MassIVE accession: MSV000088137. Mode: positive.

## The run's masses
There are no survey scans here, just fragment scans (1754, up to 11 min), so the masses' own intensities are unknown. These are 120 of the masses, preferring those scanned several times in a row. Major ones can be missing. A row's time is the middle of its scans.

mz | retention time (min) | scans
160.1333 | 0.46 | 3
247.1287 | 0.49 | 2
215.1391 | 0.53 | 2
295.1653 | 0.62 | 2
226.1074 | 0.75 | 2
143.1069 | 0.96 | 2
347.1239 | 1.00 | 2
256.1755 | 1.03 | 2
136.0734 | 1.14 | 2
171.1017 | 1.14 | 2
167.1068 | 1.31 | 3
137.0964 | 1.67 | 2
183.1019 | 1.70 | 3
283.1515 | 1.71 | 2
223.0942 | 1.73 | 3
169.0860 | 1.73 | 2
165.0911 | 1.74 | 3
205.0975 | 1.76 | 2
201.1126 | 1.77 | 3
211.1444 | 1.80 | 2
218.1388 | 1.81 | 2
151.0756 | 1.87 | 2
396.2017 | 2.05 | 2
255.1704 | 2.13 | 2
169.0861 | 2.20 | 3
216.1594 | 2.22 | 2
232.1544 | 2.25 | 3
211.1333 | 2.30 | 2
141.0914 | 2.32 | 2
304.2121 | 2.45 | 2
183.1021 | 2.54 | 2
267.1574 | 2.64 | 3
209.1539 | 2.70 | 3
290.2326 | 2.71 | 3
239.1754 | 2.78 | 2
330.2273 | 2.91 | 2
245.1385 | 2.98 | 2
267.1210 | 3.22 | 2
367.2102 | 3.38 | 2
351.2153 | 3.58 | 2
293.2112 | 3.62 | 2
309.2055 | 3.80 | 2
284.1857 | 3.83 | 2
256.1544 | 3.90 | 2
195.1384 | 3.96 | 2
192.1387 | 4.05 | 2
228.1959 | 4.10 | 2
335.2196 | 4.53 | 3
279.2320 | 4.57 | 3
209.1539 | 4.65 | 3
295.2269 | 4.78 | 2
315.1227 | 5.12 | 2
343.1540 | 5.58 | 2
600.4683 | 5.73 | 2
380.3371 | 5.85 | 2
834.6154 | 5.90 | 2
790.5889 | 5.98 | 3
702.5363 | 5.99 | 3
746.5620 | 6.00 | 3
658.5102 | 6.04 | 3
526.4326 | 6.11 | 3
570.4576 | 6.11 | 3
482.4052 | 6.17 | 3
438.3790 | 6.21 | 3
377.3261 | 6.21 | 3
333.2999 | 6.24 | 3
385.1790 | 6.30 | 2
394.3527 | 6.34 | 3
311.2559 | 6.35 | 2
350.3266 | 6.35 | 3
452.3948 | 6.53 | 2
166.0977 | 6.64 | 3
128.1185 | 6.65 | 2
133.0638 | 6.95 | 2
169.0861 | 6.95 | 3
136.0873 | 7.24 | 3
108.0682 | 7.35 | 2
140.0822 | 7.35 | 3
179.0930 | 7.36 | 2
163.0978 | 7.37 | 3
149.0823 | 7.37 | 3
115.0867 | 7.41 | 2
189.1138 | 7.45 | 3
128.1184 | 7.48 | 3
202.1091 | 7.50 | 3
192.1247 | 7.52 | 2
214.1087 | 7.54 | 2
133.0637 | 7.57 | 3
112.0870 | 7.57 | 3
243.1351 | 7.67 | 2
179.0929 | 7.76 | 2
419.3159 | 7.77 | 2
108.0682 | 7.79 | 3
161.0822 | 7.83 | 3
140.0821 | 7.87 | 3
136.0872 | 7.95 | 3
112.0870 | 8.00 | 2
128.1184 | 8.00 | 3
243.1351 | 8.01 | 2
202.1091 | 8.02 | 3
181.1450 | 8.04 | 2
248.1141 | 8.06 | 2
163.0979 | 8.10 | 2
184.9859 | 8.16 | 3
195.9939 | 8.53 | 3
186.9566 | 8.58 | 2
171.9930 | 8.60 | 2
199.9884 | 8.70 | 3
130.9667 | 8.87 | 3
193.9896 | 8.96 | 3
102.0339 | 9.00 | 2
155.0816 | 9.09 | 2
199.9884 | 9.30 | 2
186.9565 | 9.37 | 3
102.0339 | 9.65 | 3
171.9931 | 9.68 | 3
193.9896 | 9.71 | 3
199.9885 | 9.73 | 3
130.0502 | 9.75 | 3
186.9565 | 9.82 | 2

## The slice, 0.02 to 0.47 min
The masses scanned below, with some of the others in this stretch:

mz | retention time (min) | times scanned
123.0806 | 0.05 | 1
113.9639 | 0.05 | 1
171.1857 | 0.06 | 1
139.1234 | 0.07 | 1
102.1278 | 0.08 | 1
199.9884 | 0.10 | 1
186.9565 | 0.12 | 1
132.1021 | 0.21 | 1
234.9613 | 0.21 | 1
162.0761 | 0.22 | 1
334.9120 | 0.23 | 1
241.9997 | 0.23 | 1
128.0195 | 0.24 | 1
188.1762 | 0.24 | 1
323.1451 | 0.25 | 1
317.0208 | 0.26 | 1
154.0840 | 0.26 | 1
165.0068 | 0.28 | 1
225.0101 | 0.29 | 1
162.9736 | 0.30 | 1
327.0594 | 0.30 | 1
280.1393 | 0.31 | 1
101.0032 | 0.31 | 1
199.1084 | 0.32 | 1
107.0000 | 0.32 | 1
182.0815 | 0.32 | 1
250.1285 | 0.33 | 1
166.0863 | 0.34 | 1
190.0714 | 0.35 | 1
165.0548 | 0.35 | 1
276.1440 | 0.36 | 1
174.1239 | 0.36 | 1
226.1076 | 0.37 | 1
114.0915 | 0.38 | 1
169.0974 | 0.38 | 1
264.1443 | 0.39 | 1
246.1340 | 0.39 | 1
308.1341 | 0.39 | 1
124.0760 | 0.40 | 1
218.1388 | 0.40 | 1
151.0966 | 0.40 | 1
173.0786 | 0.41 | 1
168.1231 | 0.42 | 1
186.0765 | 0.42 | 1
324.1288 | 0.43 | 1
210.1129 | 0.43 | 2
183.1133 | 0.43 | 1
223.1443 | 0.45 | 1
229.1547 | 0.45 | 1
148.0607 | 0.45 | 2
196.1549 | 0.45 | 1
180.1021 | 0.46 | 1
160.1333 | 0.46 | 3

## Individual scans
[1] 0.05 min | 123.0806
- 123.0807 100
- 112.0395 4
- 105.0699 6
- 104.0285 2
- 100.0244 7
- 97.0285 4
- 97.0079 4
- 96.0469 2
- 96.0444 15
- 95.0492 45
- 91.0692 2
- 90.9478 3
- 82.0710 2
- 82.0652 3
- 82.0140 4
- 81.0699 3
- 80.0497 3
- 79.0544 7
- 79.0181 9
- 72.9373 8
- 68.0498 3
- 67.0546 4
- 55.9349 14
Likely formula C8H10O ([M+H]+, ion C8H11O+).
Chance of each structure for C8H10O [M+H]+: 4-Ethylphenol, CCc1ccc(O)cc1 0.12 | 2-Ethylphenol, CCc1ccccc1O 0.07 | 3-Ethylphenol, CCc1cccc(O)c1 0.06 | 2-Phenylethanol, OCCc1ccccc1 0.03 | 1-Phenylethanol, CC(O)c1ccccc1 0.03 | not listed 0.69
Assigned peaks: 67.0546: C5H7+ | 79.0181: C5H3O+ | 79.0544: C6H7+ | 81.0699: C6H9+ | 95.0492: C6H7O+ | 105.0699: C8H9+ | 123.0807: C8H11O+ precursor

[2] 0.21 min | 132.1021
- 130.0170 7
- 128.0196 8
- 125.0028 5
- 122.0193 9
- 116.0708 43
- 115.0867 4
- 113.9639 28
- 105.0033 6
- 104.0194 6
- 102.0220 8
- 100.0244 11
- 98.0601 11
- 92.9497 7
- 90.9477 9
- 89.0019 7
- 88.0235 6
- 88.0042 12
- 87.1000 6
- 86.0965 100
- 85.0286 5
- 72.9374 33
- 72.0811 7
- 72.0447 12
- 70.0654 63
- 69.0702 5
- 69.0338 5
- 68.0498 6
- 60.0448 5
Likely formula C6H13NO2 ([M+H]+, ion C6H14NO2+). Likely class: Carboxylic acids and derivatives.
Chance of each structure for C6H13NO2 [M+H]+: Leucine, CC(C)CC(N)C(=O)O 0.37 | Isoleucine, CCC(C)C(N)C(=O)O 0.08 | not listed 0.55
Assigned peaks: 60.0448: C2H6NO+ | 68.0498: C4H6N+ | 69.0338: C4H5O+ | 69.0702: C5H9+ | 70.0654: C4H8N+ | 72.0447: C3H6NO+ | 72.0811: C4H10N+ | 86.0965: C5H12N+ | 98.0601: C5H8NO+ | 116.0708: C5H10NO2+

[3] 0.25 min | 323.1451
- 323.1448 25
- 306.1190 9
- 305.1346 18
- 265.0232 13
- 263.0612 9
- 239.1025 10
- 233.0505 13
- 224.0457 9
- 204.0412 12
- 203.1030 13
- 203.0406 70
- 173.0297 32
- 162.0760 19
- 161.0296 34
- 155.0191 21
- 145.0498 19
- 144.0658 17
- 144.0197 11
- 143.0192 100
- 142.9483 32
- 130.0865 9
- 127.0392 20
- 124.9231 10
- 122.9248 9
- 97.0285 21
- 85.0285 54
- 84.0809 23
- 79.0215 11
Ion formula probably C12H23N2O8+.
Assigned peaks: 84.0809: C5H10N+ | 85.0285: C4H5O2+ | 97.0285: C5H5O2+ | 127.0392: C6H7O3+ | 130.0865: C6H12NO2+ | 144.0658: C6H10NO3+ | 145.0498: C6H9O4+ | 162.0760: C6H12NO4+ | 203.1030: C8H15N2O4+ | 239.1025: C11H15N2O4+ | 305.1346: C12H21N2O7+ | 306.1190: C12H20NO8+ | 323.1448: C12H23N2O8+ precursor

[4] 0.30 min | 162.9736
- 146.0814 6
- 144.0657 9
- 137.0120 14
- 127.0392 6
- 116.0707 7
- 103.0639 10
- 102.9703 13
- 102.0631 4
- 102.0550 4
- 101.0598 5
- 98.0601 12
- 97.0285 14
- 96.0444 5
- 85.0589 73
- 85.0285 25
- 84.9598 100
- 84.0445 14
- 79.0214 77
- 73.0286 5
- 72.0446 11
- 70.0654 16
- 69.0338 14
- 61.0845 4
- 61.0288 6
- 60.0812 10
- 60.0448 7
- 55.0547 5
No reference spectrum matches. No confident formula.

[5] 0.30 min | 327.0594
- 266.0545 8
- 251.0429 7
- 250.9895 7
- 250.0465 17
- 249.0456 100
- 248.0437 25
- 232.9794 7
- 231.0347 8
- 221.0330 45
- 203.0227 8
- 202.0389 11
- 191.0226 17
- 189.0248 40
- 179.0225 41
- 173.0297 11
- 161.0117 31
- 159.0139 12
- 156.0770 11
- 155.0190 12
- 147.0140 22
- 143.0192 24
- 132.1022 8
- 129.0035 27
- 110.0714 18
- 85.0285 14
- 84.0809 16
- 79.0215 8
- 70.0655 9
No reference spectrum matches. No confident formula. By mass alone: 156.0770 C6H10N3O2+, 132.1022 C6H14NO2+, 110.0714 C5H8N3+, 85.0285 C4H5O2+, 84.0809 C5H10N+, 70.0655 C4H8N+. Commonly read as 110.0714 (histidine immonium), 84.0809 (lysine or pipecolate immonium), though other structures fit.

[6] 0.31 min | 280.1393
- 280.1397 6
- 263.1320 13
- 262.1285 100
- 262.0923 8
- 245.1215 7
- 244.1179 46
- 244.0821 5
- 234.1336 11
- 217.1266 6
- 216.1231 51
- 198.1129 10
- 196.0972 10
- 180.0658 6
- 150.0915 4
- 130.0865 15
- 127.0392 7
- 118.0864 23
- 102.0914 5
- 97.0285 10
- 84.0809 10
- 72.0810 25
Likely formula C11H21NO7 ([M+H]+, ion C11H22NO7+). Likely class: Carboxylic acids and derivatives.
Chance of each structure for C11H21NO7 [M+H]+: N-(1-deoxy-fructopyranos-1-yl)-valine betaine, CC(C)C(NCC1(O)OCC(O)C(O)C1O)C(=O)O 0.16 | N-(1-Deoxy-1-fructosyl)valine, CC(C)C(NCC1(O)OC(CO)C(O)C1O)C(=O)O 0.13 | CC(C)C(NCC(=O)C(O)C(O)C(O)CO)C(=O)O 0.11 | not listed 0.60
Assigned peaks: 72.0810: C4H10N+ | 84.0809: C5H10N+ | 97.0285: C5H5O2+ | 102.0914: C5H12NO+ | 118.0864: C5H12NO2+ | 127.0392: C6H7O3+ | 130.0865: C6H12NO2+ | 150.0915: C9H12NO+ | 180.0658: C9H10NO3+ | 196.0972: C10H14NO3+ | 198.1129: C10H16NO3+ | 216.1231: C10H18NO4+ | 234.1336: C10H20NO5+ | 244.1179: C11H18NO5+ | 262.1285: C11H20NO6+ | 280.1397: C11H22NO7+ precursor

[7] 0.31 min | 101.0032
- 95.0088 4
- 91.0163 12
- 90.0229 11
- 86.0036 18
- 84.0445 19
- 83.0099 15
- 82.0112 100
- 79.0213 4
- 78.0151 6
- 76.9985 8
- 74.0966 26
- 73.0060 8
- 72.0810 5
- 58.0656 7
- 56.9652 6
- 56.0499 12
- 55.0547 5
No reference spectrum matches. No confident formula.

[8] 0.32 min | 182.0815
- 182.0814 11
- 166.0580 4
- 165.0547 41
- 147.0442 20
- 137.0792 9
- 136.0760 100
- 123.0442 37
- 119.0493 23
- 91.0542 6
[M+H]+ of Tyrosine (C9H11NO3); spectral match. NC(Cc1ccc(O)cc1)C(=O)O. (Organic acids and derivatives / Carboxylic acids and derivatives).
Assigned peaks: 91.0542: C7H7+ | 119.0493: C8H7O+ | 123.0442: C7H7O2+ | 136.0760: C8H10NO+ | 147.0442: C9H7O2+ | 165.0547: C9H9O3+ | 182.0814: C9H12NO3+ precursor

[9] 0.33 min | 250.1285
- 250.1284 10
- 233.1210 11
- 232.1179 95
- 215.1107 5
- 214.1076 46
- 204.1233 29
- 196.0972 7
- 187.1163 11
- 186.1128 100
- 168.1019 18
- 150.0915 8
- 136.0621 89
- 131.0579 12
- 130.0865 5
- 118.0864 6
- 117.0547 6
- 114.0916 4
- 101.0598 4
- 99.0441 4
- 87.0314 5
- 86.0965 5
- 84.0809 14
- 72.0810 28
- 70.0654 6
Likely formula C10H19NO6 ([M+H]+, ion C10H20NO6+). Likely class: Carboxylic acids and derivatives.
Chance of each structure for C10H19NO6 [M+H]+: CC(C)C(NCC(=O)C(O)C(O)CO)C(=O)O 0.20 | CC(C)C(NCC1(O)OCC(O)C1O)C(=O)O (in silico) 0.06 | not listed 0.74
Assigned peaks: 70.0654: C4H8N+ | 72.0810: C4H10N+ | 84.0809: C5H10N+ | 86.0965: C5H12N+ | 99.0441: C5H7O2+ | 101.0598: C5H9O2+ | 114.0916: C6H12NO+ | 117.0547: C5H9O3+ | 118.0864: C5H12NO2+ | 130.0865: C6H12NO2+ | 150.0915: C9H12NO+ | 168.1019: C9H14NO2+ | 186.1128: C9H16NO3+ | 196.0972: C10H14NO3+ | 204.1233: C9H18NO4+ | 214.1076: C10H16NO4+ | 232.1179: C10H18NO5+ | 250.1284: C10H20NO6+ precursor

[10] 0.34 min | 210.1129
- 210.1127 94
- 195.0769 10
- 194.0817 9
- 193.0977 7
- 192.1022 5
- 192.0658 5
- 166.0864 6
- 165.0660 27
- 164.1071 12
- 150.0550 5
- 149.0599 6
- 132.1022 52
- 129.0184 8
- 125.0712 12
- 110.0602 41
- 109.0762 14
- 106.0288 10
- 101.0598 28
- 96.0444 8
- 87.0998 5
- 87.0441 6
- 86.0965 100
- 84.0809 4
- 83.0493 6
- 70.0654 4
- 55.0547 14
Composition C11H16NO3+; not identified further.
Assigned peaks: 55.0547: C4H7+ | 70.0654: C4H8N+ | 83.0493: C5H7O+ | 84.0809: C5H10N+ | 86.0965: C5H12N+ | 87.0441: C4H7O2+ | 96.0444: C5H6NO+ | 101.0598: C5H9O2+ | 106.0288: C6H4NO+ | 110.0602: C6H8NO+ | 149.0599: C9H9O2+ | 150.0550: C8H8NO2+ | 164.1071: C10H14NO+ | 166.0864: C9H12NO2+ | 192.1022: C11H14NO2+ | 194.0817: C10H12NO3+ | 210.1127: C11H16NO3+ precursor

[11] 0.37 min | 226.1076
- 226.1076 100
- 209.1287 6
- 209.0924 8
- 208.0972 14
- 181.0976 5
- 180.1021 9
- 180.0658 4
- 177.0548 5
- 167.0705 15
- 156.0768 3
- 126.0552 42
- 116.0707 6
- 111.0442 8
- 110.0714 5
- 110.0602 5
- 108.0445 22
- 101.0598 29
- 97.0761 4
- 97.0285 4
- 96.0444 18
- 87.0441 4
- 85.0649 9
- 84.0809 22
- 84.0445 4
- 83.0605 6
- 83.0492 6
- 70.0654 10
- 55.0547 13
Composition C11H16NO4+; not identified further.
Assigned peaks: 55.0547: C4H7+ | 70.0654: C4H8N+ | 83.0492: C5H7O+ | 84.0445: C4H6NO+ | 84.0809: C5H10N+ | 85.0649: C5H9O+ | 87.0441: C4H7O2+ | 96.0444: C5H6NO+ | 97.0285: C5H5O2+ | 101.0598: C5H9O2+ | 108.0445: C6H6NO+ | 110.0602: C6H8NO+ | 111.0442: C6H7O2+ | 116.0707: C5H10NO2+ | 126.0552: C6H8NO2+ | 167.0705: C9H11O3+ | 177.0548: C10H9O3+ | 180.0658: C9H10NO3+ | 180.1021: C10H14NO2+ | 208.0972: C11H14NO3+ | 226.1076: C11H16NO4+ precursor

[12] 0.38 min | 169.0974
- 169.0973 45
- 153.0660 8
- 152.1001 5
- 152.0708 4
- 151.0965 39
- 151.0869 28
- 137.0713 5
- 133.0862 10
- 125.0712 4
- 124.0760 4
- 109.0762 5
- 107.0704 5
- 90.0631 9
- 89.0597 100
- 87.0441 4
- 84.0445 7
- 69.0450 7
Likely formula C8H12N2O2 ([M+H]+, ion C8H13N2O2+).
Assigned peaks: 69.0450: C3H5N2+ | 84.0445: C4H6NO+ | 87.0441: C4H7O2+ | 109.0762: C6H9N2+ | 124.0760: C7H10NO+ | 125.0712: C6H9N2O+ | 137.0713: C7H9N2O+ | 151.0869: C8H11N2O+ | 152.0708: C8H10NO2+ | 153.0660: C7H9N2O2+ | 169.0973: C8H13N2O2+ precursor

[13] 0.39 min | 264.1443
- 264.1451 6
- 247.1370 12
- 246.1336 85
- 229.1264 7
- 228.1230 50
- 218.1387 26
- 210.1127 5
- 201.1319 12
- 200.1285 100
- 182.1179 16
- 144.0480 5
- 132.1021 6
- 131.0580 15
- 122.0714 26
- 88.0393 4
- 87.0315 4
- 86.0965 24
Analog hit: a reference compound | CC(C)CC(NC(C=O)C(O)C(O)C(O)CO)C(=O)O | [M+H]+ | delta -30.0106 | -CH2O. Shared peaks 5, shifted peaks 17. Formula C11H21NO6, [M+H]+. The link is tentative.
Assigned peaks: 86.0965: C5H12N+ | 88.0393: C3H6NO2+ | 132.1021: C6H14NO2+ | 182.1179: C10H16NO2+ | 200.1285: C10H18NO3+ | 210.1127: C11H16NO3+ | 218.1387: C10H20NO4+ | 228.1230: C11H18NO4+ | 246.1336: C11H20NO5+ | 264.1451: C11H22NO6+ precursor

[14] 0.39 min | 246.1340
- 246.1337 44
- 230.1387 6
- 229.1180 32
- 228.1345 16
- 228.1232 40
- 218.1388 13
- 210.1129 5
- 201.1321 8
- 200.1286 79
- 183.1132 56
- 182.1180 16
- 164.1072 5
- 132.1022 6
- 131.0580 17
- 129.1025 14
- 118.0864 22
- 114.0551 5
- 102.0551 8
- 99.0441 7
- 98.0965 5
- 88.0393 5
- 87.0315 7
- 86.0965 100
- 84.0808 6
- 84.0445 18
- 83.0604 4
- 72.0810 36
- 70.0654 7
Elutes with scan 13, and the two masses fit one molecule, C11H21NO6, as [M+H]+ there and [M+H-H2O]+ here. That would make the ion C11H20NO5+.
Assigned peaks: 70.0654: C4H8N+ | 72.0810: C4H10N+ | 84.0445: C4H6NO+ | 84.0808: C5H10N+ | 86.0965: C5H12N+ | 88.0393: C3H6NO2+ | 98.0965: C6H12N+ | 99.0441: C5H7O2+ | 102.0551: C4H8NO2+ | 114.0551: C5H8NO2+ | 118.0864: C5H12NO2+ | 132.1022: C6H14NO2+ | 164.1072: C10H14NO+ | 182.1180: C10H16NO2+ | 200.1286: C10H18NO3+ | 210.1129: C11H16NO3+ | 218.1388: C10H20NO4+ | 228.1232: C11H18NO4+ | 246.1337: C11H20NO5+ precursor

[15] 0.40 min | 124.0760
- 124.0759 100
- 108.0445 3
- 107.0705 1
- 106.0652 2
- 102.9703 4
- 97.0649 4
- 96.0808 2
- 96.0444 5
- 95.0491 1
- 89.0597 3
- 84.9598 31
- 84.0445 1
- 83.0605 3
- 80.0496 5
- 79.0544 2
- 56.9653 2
Composition C7H10NO+; not identified further. A better scan would help confirm this.

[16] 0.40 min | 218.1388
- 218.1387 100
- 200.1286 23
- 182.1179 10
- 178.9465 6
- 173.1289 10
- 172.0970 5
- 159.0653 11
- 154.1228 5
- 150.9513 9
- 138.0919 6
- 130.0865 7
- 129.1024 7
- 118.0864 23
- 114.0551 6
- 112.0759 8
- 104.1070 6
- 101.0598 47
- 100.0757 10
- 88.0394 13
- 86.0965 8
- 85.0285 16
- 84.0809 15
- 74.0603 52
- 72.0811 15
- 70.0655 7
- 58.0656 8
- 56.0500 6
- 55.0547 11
Composition C10H20NO4+; not identified further.
Assigned peaks: 55.0547: C4H7+ | 56.0500: C3H6N+ | 58.0656: C3H8N+ | 70.0655: C4H8N+ | 72.0811: C4H10N+ | 74.0603: C3H8NO+ | 84.0809: C5H10N+ | 85.0285: C4H5O2+ | 86.0965: C5H12N+ | 88.0394: C3H6NO2+ | 100.0757: C5H10NO+ | 101.0598: C5H9O2+ | 104.1070: C5H14NO+ | 112.0759: C6H10NO+ | 114.0551: C5H8NO2+ | 118.0864: C5H12NO2+ | 130.0865: C6H12NO2+ | 138.0919: C8H12NO+ | 154.1228: C9H16NO+ | 159.0653: C7H11O4+ | 172.0970: C8H14NO3+ | 182.1179: C10H16NO2+ | 200.1286: C10H18NO3+ | 218.1387: C10H20NO4+ precursor

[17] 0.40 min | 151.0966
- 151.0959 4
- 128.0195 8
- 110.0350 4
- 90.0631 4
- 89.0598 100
Likely Triethylene glycol, OCCOCCOCCO (C6H14O4, [M+H]+). Likely class: Organooxygen compounds.
Chance of each structure for C6H14O4 [M+H]+: Triethylene glycol, OCCOCCOCCO 0.76 | not listed 0.24
Assigned peaks: 89.0598: C4H9O2+ (piece *CCOCCO) | 151.0959: C6H15O4+ precursor

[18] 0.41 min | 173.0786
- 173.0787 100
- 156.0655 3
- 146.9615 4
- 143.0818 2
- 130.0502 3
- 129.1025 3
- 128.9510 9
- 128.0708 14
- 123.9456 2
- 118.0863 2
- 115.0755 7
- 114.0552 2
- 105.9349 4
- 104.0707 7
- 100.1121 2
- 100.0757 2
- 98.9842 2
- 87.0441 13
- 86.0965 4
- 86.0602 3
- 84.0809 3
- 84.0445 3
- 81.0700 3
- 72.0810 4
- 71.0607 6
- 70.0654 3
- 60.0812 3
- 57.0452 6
Appears at about the same time as scan 17, and the two masses fit one molecule, C6H14O4, as [M+H]+ there and [M+Na]+ here. Going by this scan only: Possibly a dimer of the ion at 87.0441. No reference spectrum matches. No confident formula. By mass alone: 143.0818 C6H11N2O2+, 130.0502 C5H8NO3+, 128.0708 C6H10NO2+, 114.0552 C5H8NO2+, 104.0707 C4H10NO2+, 100.0757 C5H10NO+, 71.0607 C3H7N2+, 70.0654 C4H8N+, 57.0452 C2H5N2+. Commonly read as 70.0654 (proline immonium), though other structures fit.

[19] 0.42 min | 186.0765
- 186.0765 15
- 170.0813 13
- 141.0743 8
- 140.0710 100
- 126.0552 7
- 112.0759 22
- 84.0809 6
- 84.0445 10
Composition C8H12NO4+; not identified further.
Assigned peaks: 84.0445: C4H6NO+ | 84.0809: C5H10N+ | 112.0759: C6H10NO+ | 126.0552: C6H8NO2+ | 140.0710: C7H10NO2+ | 186.0765: C8H12NO4+ precursor

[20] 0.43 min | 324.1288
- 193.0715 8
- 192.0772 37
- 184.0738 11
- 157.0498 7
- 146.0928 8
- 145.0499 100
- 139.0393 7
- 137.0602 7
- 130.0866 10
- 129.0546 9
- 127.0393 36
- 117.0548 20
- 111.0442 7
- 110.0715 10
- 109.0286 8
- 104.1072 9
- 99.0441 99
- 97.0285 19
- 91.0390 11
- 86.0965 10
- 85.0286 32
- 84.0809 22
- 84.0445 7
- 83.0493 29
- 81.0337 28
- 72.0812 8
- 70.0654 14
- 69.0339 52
Ion formula probably C12H22NO9+.
Assigned peaks: 69.0339: C4H5O+ | 81.0337: C5H5O+ | 83.0493: C5H7O+ | 85.0286: C4H5O2+ | 91.0390: C3H7O3+ | 97.0285: C5H5O2+ | 99.0441: C5H7O2+ | 109.0286: C6H5O2+ | 111.0442: C6H7O2+ | 117.0548: C5H9O3+ | 127.0393: C6H7O3+ | 129.0546: C6H9O3+ | 137.0602: C8H9O2+ | 139.0393: C7H7O3+ | 145.0499: C6H9O4+ | 157.0498: C7H9O4+ | 193.0715: C7H13O6+

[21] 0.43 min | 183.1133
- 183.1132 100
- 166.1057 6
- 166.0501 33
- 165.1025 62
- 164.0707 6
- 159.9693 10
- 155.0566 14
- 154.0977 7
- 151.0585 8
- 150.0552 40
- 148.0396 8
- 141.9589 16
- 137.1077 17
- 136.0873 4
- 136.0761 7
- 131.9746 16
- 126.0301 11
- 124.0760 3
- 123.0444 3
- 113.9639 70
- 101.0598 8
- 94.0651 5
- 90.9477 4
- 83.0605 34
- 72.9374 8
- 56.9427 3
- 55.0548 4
Ion formula probably C9H15N2O2+. This ion alone may not settle the call.

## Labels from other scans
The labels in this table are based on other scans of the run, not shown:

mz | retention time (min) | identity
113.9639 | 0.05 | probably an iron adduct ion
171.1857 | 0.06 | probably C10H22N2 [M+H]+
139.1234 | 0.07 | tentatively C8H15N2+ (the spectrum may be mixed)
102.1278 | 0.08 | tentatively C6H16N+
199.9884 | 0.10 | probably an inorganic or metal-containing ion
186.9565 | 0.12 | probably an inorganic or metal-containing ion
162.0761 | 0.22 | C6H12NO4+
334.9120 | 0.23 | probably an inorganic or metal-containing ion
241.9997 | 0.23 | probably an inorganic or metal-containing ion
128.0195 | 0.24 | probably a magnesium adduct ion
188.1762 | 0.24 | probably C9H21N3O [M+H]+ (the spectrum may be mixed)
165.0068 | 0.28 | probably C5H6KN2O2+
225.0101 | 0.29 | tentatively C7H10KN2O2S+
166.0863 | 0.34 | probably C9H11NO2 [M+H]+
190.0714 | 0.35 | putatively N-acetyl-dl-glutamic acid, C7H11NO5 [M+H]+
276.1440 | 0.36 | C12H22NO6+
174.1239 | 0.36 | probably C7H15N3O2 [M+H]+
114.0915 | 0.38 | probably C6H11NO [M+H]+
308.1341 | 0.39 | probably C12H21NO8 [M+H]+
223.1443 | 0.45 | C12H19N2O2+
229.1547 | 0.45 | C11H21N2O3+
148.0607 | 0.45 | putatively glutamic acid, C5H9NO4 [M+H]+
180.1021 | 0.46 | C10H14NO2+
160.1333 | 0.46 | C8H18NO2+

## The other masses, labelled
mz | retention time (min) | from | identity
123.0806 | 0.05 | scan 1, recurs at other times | probably C8H10O [M+H]+ (perhaps background, or a peak's tail)
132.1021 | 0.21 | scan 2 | probably C6H13NO2 [M+H]+
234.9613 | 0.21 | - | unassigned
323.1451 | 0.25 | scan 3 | tentatively C12H23N2O8+
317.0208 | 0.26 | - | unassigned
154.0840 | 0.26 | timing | probably [M+Na]+ of the molecule that gives 132.1021 (C6H13NO2)
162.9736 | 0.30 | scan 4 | unassigned
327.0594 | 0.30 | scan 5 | unassigned
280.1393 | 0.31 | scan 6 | probably C11H21NO7 [M+H]+
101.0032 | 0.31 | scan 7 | unassigned
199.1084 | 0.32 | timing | probably [M+NH4]+ of the molecule that gives 182.0815 (putatively Tyrosine)
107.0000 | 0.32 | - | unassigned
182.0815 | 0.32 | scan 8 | putatively Tyrosine, C9H11NO3 [M+H]+
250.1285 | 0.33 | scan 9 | probably C10H19NO6 [M+H]+
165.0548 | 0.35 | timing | probably [M+H-NH3]+ of the molecule that gives 182.0815 (putatively Tyrosine)
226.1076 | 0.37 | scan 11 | C11H16NO4+
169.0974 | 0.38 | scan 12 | probably C8H12N2O2 [M+H]+
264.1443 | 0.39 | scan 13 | probably C11H21NO6 [M+H]+
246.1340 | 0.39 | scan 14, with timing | probably [M+H-H2O]+ of the molecule that gives 264.1443 (C11H21NO6)
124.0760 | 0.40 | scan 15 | probably C7H10NO+
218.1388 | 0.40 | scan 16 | C10H20NO4+
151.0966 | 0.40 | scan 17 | likely Triethylene glycol, C6H14O4 [M+H]+, usually a lab contaminant
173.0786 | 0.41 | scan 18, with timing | probably [M+Na]+ of the molecule that gives 151.0966 (likely Triethylene glycol), usually a lab contaminant
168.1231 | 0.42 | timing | probably [M+NH4]+ of the molecule that gives 151.0966 (likely Triethylene glycol), usually a lab contaminant
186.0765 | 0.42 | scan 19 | C8H12NO4+
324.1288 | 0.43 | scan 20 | tentatively C12H22NO9+
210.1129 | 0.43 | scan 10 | C11H16NO3+
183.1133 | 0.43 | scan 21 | tentatively C9H15N2O2+
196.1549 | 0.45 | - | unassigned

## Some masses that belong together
- At 0.21 min, 2 masses probably come from one molecule, C6H13NO2: 132.1021 [M+H]+ and 154.0840 [M+Na]+.
- At 0.32 min, 3 masses probably come from one molecule, putatively Tyrosine (C9H11NO3): 182.0815 [M+H]+, 199.1084 [M+NH4]+ and 165.0548 [M+H-NH3]+.
- At 0.39 min, 2 masses probably come from one molecule, C11H21NO6: 264.1443 [M+H]+ and 246.1340 [M+H-H2O]+.
- At 0.40 min, 3 masses probably come from one molecule, likely Triethylene glycol (C6H14O4), usually a lab contaminant: 151.0966 [M+H]+, 173.0786 [M+Na]+ and 168.1231 [M+NH4]+.